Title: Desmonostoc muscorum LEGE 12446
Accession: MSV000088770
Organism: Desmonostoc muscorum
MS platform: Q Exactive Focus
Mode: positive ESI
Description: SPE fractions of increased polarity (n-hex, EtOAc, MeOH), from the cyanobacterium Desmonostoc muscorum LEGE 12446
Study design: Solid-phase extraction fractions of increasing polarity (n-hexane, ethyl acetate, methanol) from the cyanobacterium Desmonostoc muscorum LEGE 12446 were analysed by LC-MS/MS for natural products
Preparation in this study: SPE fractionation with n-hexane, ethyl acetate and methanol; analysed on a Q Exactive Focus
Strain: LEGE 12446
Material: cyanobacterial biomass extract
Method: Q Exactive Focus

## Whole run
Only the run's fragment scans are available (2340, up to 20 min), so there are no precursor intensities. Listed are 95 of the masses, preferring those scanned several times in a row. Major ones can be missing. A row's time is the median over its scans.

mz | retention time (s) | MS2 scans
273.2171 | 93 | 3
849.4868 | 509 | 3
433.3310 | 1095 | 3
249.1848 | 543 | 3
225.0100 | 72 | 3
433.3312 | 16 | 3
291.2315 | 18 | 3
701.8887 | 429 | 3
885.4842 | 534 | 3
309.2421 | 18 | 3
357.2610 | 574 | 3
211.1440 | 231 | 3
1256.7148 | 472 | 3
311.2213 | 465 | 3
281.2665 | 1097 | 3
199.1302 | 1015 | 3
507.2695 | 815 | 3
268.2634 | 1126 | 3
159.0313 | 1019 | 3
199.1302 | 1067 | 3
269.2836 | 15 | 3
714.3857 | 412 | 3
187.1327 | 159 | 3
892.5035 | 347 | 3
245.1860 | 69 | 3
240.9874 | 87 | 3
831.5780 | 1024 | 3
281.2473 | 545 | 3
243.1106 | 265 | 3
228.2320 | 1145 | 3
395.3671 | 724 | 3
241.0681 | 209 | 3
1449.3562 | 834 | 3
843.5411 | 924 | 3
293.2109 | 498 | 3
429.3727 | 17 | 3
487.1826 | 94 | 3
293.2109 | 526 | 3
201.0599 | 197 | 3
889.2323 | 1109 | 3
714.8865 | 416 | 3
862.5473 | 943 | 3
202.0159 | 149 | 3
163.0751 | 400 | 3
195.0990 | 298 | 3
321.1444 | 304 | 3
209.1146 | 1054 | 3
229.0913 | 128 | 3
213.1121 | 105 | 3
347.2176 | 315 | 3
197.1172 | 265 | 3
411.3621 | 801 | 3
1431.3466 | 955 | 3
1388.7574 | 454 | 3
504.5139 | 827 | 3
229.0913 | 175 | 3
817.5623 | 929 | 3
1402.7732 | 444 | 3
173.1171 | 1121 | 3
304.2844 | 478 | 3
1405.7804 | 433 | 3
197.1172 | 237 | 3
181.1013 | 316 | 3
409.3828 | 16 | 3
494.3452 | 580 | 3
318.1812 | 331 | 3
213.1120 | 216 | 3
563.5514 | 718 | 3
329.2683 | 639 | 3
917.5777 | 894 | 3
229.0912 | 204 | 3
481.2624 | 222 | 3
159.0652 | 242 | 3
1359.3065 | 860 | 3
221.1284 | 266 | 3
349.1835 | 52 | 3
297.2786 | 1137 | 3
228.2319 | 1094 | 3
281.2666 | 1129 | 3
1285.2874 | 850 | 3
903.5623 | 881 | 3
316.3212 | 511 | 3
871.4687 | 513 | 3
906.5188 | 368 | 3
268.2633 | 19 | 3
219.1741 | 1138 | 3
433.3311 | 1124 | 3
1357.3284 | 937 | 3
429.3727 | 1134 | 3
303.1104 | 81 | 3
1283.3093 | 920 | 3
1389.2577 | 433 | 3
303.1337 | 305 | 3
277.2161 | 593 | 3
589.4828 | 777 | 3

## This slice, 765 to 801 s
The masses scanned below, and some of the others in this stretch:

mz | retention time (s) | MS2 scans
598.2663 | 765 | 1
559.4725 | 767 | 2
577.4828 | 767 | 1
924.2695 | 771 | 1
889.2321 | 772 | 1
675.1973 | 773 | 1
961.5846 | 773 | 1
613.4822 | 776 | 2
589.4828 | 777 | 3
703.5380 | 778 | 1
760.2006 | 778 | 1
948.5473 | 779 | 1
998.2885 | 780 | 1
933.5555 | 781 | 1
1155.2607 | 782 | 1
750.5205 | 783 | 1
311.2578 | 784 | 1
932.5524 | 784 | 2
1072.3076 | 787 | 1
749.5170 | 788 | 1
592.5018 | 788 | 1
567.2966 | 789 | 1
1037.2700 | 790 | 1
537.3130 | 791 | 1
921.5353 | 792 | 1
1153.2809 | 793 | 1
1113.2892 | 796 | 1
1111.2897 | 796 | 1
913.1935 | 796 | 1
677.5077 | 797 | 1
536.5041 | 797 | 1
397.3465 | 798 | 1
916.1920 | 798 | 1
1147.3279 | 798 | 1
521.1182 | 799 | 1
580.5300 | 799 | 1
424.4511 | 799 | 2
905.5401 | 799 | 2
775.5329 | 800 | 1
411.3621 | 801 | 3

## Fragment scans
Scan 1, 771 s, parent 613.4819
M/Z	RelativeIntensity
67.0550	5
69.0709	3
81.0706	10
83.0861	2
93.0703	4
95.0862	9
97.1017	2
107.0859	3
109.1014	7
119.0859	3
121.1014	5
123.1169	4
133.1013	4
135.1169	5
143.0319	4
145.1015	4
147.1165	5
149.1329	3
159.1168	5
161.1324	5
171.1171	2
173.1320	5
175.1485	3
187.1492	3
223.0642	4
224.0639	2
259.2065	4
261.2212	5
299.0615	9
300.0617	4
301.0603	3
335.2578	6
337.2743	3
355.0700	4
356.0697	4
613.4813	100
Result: Fragments with one fitting formula: 149.1329 C11H17+, 121.1014 C9H13+, 119.0859 C9H11+, 109.1014 C8H13+, 107.0859 C8H11+, 97.1017 C7H13+, 95.0862 C7H11+, 93.0703 C7H9+, 83.0861 C6H11+, 81.0706 C6H9+, 67.0550 C5H7+.

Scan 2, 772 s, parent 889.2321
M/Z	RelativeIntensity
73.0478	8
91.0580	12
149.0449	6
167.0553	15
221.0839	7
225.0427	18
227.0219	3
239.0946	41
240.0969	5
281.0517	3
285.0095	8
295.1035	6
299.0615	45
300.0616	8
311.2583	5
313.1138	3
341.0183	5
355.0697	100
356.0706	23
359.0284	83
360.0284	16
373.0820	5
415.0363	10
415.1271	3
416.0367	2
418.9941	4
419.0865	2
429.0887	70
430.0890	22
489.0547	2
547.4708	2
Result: Reads as siloxane background ion. Estimated probability 0.95.

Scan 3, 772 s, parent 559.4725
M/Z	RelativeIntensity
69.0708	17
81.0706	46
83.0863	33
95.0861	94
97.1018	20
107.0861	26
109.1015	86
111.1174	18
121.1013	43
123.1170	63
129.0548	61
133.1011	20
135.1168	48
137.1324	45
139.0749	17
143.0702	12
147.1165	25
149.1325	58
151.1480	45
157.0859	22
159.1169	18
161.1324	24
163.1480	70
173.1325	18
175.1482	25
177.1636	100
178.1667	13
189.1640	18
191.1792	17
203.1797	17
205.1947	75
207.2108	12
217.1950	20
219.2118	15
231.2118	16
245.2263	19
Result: Fragments with one fitting formula: 111.1174 C8H15+, 109.1015 C8H13+, 107.0861 C8H11+, 97.1018 C7H13+, 95.0861 C7H11+, 83.0863 C6H11+, 81.0706 C6H9+, 69.0708 C5H9+.

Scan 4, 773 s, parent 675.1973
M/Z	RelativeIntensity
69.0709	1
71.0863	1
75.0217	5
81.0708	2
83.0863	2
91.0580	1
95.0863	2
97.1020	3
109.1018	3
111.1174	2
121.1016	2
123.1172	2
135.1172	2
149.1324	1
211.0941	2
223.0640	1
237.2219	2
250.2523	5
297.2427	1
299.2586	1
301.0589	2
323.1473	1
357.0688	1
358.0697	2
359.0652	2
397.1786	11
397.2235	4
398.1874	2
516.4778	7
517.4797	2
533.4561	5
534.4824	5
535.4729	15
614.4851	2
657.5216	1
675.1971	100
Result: Fragments with one fitting formula: 135.1172 C10H15+, 123.1172 C9H15+, 121.1016 C9H13+, 111.1174 C8H15+, 109.1018 C8H13+, 97.1020 C7H13+, 95.0863 C7H11+, 83.0863 C6H11+, 81.0708 C6H9+, 71.0863 C5H11+.

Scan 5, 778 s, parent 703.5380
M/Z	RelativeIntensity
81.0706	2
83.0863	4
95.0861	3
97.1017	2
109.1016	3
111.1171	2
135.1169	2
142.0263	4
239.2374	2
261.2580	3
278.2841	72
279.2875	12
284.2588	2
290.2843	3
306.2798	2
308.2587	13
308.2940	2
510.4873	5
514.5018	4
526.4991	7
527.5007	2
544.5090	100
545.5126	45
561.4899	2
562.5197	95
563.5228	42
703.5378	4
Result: Ion formula probably C38H76N2O7P+.

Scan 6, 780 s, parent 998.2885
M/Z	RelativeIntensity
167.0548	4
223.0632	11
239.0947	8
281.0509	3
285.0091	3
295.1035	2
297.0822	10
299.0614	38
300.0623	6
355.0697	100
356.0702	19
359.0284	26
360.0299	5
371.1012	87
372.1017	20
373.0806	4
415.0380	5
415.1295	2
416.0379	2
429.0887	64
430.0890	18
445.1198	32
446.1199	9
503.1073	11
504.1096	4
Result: Reads as siloxane background ion. Estimated probability 0.95.

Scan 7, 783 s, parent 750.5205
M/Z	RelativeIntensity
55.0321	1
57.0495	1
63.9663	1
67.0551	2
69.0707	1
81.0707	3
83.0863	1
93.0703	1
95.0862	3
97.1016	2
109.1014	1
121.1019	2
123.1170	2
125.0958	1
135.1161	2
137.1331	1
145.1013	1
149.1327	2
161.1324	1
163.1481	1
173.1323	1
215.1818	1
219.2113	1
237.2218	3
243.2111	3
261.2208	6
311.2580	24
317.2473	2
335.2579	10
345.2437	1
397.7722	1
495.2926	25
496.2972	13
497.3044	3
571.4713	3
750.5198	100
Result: Fragments with one fitting formula: 121.1019 C9H13+, 109.1014 C8H13+, 97.1016 C7H13+, 95.0862 C7H11+, 81.0707 C6H9+, 67.0551 C5H7+.

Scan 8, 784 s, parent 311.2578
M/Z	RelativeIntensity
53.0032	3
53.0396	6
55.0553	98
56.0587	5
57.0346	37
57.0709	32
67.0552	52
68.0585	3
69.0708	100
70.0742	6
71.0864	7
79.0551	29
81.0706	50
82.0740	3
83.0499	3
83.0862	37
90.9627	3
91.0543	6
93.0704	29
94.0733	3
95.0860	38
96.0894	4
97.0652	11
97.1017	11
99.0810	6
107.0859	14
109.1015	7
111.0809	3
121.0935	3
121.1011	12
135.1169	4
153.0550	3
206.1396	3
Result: Ion formula C19H35O3+; adduct and structure open. Estimated probability 1.00. Class: Glycerolipids.
Peak formulas, by exact mass: 53.0396 C4H5+; 55.0553 C4H7+; 57.0346 C3H5O+; 57.0709 C4H9+; 67.0552 C5H7+; 69.0708 C5H9+; 71.0864 C5H11+; 79.0551 C6H7+; 81.0706 C6H9+; 83.0862 C6H11+; 91.0543 C7H7+; 93.0704 C7H9+; 95.0860 C7H11+; 97.0652 C6H9O+; 97.1017 C7H13+; 99.0810 C6H11O+; 107.0859 C8H11+; 109.1015 C8H13+; 121.1011 C9H13+ (loss of C10H22O3)

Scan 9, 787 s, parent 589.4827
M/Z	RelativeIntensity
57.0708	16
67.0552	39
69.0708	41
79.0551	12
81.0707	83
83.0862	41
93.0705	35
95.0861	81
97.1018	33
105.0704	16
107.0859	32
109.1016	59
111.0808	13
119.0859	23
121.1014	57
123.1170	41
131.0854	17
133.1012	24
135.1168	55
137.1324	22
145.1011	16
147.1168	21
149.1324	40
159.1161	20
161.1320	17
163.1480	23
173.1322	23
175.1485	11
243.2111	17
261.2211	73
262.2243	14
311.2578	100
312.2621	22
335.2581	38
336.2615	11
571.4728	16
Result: Ion formula C37H65O5+; adduct and structure open. Estimated probability 0.95.
Peak formulas, by exact mass: 57.0708 C4H9+; 67.0552 C5H7+; 69.0708 C5H9+; 79.0551 C6H7+; 81.0707 C6H9+; 83.0862 C6H11+; 93.0705 C7H9+; 95.0861 C7H11+; 97.1018 C7H13+; 105.0704 C8H9+; 107.0859 C8H11+; 109.1016 C8H13+; 111.0808 C7H11O+; 119.0859 C9H11+; 121.1014 C9H13+; 123.1170 C9H15+; 131.0854 C10H11+; 133.1012 C10H13+; 135.1168 C10H15+; 137.1324 C10H17+; 145.1011 C11H13+; 147.1168 C11H15+; 149.1324 C11H17+; 175.1485 C13H19+

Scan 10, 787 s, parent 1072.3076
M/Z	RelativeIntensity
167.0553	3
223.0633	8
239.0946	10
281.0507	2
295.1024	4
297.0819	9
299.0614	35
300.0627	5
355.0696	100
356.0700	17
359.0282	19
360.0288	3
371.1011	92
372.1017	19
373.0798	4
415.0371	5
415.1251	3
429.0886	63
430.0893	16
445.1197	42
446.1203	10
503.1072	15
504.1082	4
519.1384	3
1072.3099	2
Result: Reads as siloxane background ion. Estimated probability 0.95.

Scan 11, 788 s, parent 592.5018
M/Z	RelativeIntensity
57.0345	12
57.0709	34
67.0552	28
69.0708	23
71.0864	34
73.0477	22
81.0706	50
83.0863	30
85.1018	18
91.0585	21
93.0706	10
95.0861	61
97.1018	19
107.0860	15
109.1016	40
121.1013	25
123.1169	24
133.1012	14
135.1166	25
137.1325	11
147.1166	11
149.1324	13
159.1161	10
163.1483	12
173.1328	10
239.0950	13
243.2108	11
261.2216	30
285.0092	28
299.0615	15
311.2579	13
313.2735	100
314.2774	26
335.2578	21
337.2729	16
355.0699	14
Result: Fragments with one fitting formula: 109.1016 C8H13+, 107.0860 C8H11+, 97.1018 C7H13+, 95.0861 C7H11+, 93.0706 C7H9+, 85.1018 C6H13+, 83.0863 C6H11+, 81.0706 C6H9+, 71.0864 C5H11+, 69.0708 C5H9+.

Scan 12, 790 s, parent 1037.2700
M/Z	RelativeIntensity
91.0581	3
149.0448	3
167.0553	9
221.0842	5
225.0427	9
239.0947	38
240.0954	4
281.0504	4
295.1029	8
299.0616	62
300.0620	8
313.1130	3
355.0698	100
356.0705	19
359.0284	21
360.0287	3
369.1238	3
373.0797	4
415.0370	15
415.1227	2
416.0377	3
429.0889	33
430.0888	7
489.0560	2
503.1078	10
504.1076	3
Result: Reads as siloxane background ion. Estimated probability 0.95.

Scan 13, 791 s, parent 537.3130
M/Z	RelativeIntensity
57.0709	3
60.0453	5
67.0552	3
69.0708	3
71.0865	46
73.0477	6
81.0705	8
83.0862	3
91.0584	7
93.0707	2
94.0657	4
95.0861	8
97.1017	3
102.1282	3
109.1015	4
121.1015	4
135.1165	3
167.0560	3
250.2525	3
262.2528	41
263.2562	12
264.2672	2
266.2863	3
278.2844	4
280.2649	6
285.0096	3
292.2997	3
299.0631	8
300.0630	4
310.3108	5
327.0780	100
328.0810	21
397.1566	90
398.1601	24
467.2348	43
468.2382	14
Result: Ion formula probably C33H46O4P+. This spectrum alone may not be enough to confirm it.

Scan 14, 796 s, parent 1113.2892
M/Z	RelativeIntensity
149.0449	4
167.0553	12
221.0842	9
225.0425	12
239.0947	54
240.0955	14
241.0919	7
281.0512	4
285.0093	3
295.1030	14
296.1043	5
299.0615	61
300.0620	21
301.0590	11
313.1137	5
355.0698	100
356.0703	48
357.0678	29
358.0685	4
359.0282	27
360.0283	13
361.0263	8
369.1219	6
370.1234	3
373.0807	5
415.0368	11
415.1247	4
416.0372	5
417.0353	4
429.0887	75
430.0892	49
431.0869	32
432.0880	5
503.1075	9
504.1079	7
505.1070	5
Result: Reads as siloxane background ion. Estimated probability 0.95.

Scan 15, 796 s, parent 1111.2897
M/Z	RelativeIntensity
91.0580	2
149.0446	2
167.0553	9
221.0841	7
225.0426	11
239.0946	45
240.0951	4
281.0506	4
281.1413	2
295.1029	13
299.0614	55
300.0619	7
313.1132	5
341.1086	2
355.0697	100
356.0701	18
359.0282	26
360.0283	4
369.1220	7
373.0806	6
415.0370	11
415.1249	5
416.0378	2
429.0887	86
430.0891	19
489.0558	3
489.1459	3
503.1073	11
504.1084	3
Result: Reads as siloxane background ion. Estimated probability 0.95.

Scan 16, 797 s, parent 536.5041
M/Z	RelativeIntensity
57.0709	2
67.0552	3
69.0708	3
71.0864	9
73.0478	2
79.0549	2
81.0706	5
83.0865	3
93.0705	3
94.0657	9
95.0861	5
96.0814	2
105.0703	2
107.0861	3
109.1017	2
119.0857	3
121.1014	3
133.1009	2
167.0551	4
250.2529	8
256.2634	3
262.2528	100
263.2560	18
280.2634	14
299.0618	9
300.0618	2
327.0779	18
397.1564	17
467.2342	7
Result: Fragments with one fitting formula: 94.0657 C6H8N+, 71.0864 C5H11+.

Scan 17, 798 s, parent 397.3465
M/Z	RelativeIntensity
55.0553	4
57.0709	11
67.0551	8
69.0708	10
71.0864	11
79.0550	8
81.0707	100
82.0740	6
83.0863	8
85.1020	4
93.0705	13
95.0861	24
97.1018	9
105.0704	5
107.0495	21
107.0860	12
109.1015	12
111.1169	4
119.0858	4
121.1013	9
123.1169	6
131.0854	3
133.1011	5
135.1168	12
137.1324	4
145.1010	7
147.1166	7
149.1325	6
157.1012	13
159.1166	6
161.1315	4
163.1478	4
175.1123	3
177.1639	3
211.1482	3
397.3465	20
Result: Ion C28H45O+, likely [M+H]+ of C28H44O; structure open. Estimated probability 0.75. Class: Steroids and steroid derivatives.
Peak formulas, by exact mass: 55.0553 C4H7+; 57.0709 C4H9+; 67.0551 C5H7+; 69.0708 C5H9+; 71.0864 C5H11+; 79.0550 C6H7+; 81.0707 C6H9+; 83.0863 C6H11+; 85.1020 C6H13+; 93.0705 C7H9+; 95.0861 C7H11+; 97.1018 C7H13+; 105.0704 C8H9+; 107.0495 C7H7O+; 107.0860 C8H11+; 109.1015 C8H13+; 121.1013 C9H13+; 123.1169 C9H15+; 133.1011 C10H13+; 135.1168 C10H15+; 149.1325 C11H17+; 157.1012 C12H13+; 397.3465 precursor
Possible structures for C28H44O [M+H]+ (probability): campesta-3,5-dien-7-one, CC(C)C(C)CCC(C)C1CCC2C3C(=O)C=C4C=CCCC4(C)C3CCC12C (0.10); something else (0.90)

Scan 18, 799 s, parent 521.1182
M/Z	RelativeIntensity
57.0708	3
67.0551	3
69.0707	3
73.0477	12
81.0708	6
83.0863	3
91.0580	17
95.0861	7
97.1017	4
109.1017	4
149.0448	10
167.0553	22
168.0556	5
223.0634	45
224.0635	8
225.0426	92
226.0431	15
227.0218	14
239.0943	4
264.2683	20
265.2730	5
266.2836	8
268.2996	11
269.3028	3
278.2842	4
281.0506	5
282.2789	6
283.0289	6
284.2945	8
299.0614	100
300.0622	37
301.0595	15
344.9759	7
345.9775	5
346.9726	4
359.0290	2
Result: Reads as siloxane background ion. Estimated probability 0.95.

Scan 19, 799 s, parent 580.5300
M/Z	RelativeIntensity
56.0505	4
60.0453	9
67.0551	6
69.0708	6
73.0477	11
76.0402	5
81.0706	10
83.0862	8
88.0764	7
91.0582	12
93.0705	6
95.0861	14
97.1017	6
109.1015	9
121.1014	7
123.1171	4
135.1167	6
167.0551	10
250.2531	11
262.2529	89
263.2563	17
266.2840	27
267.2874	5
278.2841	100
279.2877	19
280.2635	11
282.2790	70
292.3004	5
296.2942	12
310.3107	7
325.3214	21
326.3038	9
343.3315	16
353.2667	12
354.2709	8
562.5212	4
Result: Ion formula C36H70NO4+; adduct and structure open.

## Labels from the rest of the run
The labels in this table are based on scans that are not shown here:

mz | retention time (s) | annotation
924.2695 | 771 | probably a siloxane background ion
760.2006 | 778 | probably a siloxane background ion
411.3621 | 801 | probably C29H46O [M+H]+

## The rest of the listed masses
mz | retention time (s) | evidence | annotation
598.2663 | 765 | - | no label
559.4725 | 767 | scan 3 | no label
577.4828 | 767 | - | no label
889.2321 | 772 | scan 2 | probably a siloxane background ion
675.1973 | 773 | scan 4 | no label
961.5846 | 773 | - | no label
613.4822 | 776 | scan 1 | no label
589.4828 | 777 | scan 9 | C37H65O5+
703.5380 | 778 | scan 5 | tentatively C38H76N2O7P+
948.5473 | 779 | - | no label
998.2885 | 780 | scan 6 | probably a siloxane background ion
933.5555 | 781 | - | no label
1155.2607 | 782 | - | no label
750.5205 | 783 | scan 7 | no label
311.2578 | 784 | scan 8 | C19H35O3+
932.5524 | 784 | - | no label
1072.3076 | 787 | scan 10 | probably a siloxane background ion
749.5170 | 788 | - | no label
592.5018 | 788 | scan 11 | no label
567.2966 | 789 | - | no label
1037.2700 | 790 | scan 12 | probably a siloxane background ion
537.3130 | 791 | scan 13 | tentatively C33H46O4P+
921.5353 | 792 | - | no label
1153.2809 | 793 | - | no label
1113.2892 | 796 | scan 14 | probably a siloxane background ion
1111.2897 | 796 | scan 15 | probably a siloxane background ion
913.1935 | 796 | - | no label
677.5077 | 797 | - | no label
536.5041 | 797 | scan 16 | no label
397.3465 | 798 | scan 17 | probably C28H44O [M+H]+
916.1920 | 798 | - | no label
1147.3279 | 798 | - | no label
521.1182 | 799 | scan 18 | probably a siloxane background ion
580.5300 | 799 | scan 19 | probably C36H70NO4+
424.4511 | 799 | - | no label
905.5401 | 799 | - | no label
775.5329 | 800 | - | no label